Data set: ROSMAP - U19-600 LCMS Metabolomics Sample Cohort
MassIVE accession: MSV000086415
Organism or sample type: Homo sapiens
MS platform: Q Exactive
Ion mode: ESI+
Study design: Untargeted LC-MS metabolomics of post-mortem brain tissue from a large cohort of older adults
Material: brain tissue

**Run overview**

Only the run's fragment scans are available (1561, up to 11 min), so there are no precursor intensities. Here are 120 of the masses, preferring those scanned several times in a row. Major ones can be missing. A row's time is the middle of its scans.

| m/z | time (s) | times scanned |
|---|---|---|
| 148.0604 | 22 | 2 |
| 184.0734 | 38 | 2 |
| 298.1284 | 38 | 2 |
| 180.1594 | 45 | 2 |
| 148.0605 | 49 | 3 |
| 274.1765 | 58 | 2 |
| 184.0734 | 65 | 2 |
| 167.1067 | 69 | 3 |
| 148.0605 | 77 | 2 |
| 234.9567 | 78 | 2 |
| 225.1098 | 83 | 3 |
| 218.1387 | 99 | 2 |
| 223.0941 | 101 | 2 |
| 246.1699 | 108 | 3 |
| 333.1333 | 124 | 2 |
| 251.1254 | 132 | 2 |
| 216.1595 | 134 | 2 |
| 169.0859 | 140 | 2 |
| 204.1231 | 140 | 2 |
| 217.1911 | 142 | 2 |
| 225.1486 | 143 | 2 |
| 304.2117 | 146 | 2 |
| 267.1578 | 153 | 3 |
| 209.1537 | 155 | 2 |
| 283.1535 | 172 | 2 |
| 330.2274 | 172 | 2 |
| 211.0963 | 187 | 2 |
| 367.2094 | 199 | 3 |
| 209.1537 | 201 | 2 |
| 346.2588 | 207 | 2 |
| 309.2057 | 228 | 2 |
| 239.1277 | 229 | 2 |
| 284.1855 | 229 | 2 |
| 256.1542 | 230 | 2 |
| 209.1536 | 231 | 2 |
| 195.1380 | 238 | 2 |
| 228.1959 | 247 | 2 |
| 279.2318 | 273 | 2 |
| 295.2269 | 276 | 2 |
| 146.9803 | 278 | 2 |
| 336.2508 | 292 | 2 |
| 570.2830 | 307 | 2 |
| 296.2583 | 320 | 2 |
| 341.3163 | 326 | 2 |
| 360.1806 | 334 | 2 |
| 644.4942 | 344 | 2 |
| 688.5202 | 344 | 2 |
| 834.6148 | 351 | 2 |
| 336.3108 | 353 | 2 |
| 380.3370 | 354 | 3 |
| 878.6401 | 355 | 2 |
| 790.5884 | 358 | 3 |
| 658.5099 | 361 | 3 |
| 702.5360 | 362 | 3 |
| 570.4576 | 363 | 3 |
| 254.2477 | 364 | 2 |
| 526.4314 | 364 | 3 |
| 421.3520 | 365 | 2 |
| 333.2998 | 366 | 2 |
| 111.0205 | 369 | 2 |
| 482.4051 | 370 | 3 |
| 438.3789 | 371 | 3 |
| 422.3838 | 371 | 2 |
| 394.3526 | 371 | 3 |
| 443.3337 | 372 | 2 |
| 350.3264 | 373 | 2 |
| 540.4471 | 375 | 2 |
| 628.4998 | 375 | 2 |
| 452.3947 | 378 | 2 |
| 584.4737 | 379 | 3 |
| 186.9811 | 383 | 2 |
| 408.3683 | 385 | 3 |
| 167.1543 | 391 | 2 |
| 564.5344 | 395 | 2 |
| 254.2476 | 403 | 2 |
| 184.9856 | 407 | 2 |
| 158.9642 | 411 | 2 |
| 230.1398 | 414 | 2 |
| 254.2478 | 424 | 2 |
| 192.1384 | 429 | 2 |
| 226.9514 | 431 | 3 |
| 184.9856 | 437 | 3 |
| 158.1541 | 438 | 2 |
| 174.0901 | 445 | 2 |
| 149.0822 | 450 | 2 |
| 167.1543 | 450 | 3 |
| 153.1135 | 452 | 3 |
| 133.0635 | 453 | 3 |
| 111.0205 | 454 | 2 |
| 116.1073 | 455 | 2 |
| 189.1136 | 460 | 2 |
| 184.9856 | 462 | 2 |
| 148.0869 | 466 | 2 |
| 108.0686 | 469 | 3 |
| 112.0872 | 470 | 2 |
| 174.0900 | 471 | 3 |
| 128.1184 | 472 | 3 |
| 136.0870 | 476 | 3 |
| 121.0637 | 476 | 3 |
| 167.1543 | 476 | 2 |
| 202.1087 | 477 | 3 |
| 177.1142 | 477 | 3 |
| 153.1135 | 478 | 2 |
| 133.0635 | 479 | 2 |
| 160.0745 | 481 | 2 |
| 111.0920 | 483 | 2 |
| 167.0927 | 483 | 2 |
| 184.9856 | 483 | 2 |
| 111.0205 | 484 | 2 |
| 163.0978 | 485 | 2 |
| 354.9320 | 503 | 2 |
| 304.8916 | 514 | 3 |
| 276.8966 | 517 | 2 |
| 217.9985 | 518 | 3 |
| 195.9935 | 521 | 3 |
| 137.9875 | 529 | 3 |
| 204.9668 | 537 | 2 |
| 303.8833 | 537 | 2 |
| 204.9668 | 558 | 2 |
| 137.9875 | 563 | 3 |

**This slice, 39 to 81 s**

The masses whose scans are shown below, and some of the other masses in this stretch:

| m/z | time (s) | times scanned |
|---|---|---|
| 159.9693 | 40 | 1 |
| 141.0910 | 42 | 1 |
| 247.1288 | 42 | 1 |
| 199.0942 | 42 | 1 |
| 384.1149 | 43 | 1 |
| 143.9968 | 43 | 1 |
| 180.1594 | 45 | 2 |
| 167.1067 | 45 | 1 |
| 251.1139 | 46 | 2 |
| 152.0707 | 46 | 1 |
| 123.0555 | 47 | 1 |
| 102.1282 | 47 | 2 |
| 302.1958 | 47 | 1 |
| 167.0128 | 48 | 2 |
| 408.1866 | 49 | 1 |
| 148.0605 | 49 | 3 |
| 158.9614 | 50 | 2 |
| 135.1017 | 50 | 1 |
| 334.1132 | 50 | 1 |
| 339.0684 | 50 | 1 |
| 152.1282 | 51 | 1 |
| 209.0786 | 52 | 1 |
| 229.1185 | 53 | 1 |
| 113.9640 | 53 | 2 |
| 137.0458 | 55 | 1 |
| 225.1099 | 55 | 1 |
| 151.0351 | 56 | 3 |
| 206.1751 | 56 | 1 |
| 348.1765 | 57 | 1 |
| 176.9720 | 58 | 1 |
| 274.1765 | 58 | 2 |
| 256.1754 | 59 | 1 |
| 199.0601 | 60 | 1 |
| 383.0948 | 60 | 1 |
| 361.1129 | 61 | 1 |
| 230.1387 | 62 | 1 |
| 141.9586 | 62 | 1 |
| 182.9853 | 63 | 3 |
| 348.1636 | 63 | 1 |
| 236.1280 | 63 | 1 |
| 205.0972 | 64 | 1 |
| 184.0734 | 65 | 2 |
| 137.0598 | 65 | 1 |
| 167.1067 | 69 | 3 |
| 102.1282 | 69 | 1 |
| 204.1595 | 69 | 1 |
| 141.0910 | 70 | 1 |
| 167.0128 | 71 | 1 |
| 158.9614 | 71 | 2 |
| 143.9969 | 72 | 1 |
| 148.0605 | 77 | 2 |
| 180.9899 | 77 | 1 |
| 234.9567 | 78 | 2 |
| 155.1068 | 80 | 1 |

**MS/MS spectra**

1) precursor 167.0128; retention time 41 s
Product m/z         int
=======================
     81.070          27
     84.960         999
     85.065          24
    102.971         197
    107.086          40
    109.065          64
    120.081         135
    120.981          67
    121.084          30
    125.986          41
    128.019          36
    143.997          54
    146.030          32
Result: Likely calcium adduct ion: CaC5H7N2O2+.

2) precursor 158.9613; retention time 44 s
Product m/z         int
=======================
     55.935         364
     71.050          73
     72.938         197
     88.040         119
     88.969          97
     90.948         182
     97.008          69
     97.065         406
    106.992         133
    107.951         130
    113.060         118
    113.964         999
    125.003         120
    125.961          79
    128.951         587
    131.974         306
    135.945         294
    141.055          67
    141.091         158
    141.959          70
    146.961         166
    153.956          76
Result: Reads as salt cluster ion.

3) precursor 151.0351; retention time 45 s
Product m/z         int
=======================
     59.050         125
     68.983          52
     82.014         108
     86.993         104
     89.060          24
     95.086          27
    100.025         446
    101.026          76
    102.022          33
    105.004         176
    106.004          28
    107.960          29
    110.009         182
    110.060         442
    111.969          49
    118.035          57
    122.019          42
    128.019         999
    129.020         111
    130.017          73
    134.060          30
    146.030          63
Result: Likely magnesium adduct ion: MgC5H7N2O2+. A better scan would help confirm this.

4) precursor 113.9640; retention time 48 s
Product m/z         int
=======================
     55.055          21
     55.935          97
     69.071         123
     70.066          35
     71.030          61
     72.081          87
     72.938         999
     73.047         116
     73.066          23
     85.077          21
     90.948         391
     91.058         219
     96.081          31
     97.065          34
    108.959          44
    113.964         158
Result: Likely iron adduct ion: FeC2H4NO+.

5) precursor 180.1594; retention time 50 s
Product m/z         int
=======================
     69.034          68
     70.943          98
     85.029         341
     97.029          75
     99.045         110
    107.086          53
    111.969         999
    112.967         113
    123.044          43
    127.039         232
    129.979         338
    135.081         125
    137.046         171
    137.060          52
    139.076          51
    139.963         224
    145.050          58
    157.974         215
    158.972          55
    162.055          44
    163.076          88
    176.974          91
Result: Reads as inorganic or metal-containing ion. A better scan would help confirm this.

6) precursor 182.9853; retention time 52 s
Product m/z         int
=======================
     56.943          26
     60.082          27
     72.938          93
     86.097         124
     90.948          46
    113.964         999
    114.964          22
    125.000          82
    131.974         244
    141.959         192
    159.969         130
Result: Reads as inorganic or metal-containing ion.

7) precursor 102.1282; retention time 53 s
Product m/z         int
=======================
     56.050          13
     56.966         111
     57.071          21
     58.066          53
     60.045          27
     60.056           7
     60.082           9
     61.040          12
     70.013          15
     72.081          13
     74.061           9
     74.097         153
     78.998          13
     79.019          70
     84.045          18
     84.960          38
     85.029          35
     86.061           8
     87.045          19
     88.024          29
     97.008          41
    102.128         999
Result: Precursor loses C2H4 to 74.097, C2H7N to 57.071. Small ions: 72.081 C4H10N+.

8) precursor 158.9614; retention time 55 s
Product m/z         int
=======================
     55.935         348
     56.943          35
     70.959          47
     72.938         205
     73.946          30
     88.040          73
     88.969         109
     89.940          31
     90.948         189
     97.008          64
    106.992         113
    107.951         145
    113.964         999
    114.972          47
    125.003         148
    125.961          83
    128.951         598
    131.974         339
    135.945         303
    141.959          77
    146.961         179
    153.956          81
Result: Reads as salt cluster ion.

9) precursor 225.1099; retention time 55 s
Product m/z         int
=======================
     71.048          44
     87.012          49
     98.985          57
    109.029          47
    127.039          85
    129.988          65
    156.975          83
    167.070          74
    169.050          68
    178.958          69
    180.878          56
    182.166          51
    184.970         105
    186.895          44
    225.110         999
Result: Ion formula C10H18NaO4+; adduct and structure open. Another ion of the same compound would help confirm this.

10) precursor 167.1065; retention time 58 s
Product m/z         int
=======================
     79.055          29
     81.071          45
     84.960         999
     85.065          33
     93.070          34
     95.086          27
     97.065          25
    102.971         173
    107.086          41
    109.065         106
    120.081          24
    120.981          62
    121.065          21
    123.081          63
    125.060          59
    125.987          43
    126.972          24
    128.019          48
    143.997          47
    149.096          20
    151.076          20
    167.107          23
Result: Likely formula C10H14O2 ([M+H]+, ion C10H15O2+). Much of the strong signal is not assigned to this ion.

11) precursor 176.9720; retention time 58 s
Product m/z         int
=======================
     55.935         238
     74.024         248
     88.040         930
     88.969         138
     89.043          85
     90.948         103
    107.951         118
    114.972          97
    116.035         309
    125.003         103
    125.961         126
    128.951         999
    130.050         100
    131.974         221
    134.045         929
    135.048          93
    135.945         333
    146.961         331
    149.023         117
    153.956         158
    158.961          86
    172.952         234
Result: Reads as inorganic or metal-containing ion.

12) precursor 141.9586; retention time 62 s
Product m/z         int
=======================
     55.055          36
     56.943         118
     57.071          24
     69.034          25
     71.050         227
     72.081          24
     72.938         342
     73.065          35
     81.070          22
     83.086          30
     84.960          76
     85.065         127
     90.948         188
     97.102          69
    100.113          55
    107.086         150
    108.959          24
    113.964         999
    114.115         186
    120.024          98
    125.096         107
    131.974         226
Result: Likely iron adduct ion: FeC3H4NO2+.

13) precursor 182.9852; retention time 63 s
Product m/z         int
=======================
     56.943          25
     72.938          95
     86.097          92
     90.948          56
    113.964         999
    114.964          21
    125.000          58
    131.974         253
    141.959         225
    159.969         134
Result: Reads as inorganic or metal-containing ion.

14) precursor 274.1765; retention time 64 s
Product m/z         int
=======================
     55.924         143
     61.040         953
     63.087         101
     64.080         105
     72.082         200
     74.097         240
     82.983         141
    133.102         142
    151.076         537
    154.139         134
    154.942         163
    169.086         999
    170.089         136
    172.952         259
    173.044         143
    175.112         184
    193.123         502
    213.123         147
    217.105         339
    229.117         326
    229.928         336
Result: Ion formula probably C12H24N3O4+. A better scan would help confirm this.
Peaks: m/z 72.082 C4H10N+; m/z 74.097 C4H12N+; m/z 133.102 C10H13+; m/z 151.076 C9H11O2+; m/z 169.086 C9H13O3+; m/z 213.123 C10H17N2O3+ loss of C2H7NO

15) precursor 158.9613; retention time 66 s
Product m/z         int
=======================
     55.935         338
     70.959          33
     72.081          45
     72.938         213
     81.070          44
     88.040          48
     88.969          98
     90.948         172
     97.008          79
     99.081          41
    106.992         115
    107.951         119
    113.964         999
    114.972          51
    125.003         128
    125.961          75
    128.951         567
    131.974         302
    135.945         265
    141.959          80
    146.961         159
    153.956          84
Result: Reads as salt cluster ion.

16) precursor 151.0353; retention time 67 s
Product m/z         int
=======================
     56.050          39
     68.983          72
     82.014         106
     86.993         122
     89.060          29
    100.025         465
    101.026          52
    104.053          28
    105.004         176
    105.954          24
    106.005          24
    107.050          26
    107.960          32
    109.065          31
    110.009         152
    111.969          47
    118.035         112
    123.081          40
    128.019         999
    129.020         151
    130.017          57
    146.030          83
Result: Likely magnesium adduct ion: MgC5H7N2O2+.

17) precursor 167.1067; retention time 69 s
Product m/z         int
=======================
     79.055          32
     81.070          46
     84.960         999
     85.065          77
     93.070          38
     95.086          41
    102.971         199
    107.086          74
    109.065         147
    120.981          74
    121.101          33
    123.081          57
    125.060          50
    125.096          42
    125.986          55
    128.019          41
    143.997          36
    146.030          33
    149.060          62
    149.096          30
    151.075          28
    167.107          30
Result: Likely formula C10H14O2 ([M+H]+, ion C10H15O2+). Much of the strong signal is not assigned to this ion.

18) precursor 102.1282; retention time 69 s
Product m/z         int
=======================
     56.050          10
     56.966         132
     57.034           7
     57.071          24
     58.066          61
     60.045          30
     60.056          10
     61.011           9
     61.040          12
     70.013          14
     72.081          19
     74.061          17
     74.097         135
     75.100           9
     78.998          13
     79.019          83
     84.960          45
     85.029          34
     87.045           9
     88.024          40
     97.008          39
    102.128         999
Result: [M+H]+ of C6H15N; best candidate, uncertain: Triethylamine, CCN(CC)CC.

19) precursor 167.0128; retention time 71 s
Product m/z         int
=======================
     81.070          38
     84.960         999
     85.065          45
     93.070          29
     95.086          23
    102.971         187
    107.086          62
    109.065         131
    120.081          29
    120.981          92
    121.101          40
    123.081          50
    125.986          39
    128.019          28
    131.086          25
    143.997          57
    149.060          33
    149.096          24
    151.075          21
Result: Reads as inorganic or metal-containing ion.

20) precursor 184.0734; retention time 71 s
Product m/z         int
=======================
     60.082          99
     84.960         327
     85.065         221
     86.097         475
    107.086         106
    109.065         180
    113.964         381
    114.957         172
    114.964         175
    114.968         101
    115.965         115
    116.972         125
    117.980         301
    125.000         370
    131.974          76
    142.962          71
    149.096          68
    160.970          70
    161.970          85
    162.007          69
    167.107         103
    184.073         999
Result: Ion formula C5H15NO4P+; adduct and structure open.

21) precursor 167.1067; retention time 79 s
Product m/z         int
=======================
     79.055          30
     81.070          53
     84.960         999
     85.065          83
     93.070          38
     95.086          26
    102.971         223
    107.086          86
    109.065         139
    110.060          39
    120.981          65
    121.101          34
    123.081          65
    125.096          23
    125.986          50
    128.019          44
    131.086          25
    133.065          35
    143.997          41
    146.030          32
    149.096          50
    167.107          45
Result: Likely formula C10H14O2 ([M+H]+, ion C10H15O2+). Much of the strong signal is not assigned to this ion.

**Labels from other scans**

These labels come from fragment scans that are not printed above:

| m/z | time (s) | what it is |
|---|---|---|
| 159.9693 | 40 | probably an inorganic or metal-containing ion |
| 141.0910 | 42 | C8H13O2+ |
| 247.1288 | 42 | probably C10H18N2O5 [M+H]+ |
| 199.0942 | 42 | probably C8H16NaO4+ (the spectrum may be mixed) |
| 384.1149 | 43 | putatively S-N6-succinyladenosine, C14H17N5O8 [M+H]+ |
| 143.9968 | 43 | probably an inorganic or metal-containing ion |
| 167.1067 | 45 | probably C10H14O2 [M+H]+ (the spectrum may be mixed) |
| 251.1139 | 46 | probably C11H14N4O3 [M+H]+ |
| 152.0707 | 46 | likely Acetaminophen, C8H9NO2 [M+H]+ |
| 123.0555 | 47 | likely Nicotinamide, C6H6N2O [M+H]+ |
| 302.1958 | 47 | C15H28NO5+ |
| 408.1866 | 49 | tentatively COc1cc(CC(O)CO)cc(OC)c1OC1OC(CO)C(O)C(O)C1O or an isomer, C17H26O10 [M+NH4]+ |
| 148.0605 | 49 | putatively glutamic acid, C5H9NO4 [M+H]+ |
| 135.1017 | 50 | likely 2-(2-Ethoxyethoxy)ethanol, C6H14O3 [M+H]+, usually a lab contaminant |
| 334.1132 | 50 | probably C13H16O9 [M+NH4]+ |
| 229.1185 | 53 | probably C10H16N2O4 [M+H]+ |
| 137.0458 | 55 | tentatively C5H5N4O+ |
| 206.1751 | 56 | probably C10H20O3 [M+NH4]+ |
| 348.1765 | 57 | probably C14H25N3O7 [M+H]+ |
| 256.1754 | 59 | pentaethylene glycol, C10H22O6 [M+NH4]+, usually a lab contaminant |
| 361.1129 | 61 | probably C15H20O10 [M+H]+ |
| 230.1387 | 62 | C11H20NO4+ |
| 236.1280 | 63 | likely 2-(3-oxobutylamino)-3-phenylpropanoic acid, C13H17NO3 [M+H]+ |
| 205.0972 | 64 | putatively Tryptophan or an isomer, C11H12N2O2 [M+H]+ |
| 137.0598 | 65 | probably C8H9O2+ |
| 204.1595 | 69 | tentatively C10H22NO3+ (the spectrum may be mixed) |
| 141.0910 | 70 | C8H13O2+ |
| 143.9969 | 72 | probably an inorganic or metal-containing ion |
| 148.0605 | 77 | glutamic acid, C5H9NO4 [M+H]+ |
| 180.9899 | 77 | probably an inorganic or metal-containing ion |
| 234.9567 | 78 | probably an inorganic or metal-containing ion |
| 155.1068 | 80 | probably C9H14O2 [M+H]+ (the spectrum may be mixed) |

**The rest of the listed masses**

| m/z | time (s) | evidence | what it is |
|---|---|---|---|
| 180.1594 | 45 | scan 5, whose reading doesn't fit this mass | unknown |
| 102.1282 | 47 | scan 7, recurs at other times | unknown (perhaps background, or a peak's tail) |
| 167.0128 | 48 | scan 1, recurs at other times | probably a calcium adduct ion (perhaps background, or a peak's tail) |
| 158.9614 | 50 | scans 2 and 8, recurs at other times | probably a salt cluster ion (perhaps background, or a peak's tail) |
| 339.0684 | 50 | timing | probably [M+Na]+ of the molecule that gives 334.1132 (C13H16O9) |
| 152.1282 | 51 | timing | probably [M+NH4]+ of the molecule that gives 135.1017 (likely 2-(2-Ethoxyethoxy)ethanol), usually a lab contaminant |
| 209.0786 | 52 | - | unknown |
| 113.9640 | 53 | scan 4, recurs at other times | probably an iron adduct ion (perhaps background, or a peak's tail) |
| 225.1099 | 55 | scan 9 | probably C10H18NaO4+ |
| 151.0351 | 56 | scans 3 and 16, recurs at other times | probably a magnesium adduct ion (perhaps background, or a peak's tail) |
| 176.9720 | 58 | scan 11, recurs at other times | probably an inorganic or metal-containing ion (perhaps background, or a peak's tail) |
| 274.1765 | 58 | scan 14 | tentatively C12H24N3O4+ |
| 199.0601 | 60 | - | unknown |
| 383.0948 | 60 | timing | probably [M+Na]+ of the molecule that gives 361.1129 (C15H20O10) |
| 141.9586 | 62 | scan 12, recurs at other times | probably an iron adduct ion (perhaps background, or a peak's tail) |
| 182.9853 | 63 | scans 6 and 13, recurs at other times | probably an inorganic or metal-containing ion (perhaps background, or a peak's tail) |
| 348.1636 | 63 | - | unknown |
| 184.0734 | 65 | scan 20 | probably C5H15NO4P+ |
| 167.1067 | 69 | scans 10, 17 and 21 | probably C10H14O2 [M+H]+ (the spectrum may be mixed) |
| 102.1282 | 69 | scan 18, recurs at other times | tentatively Triethylamine, C6H15N [M+H]+, usually a lab contaminant (perhaps background, or a peak's tail) |
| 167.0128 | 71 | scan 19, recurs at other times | probably an inorganic or metal-containing ion (perhaps background, or a peak's tail) |
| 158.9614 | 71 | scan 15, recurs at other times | probably a salt cluster ion (perhaps background, or a peak's tail) |

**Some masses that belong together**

- At 50 s, 2 masses probably come from one molecule, likely 2-(2-Ethoxyethoxy)ethanol (C6H14O3), usually a lab contaminant: 135.1017 [M+H]+ and 152.1282 [M+NH4]+.
- At 50 s, 2 masses probably come from one molecule, C13H16O9: 334.1132 [M+NH4]+ and 339.0684 [M+Na]+.
- At 61 s, 2 masses probably come from one molecule, C15H20O10: 361.1129 [M+H]+ and 383.0948 [M+Na]+.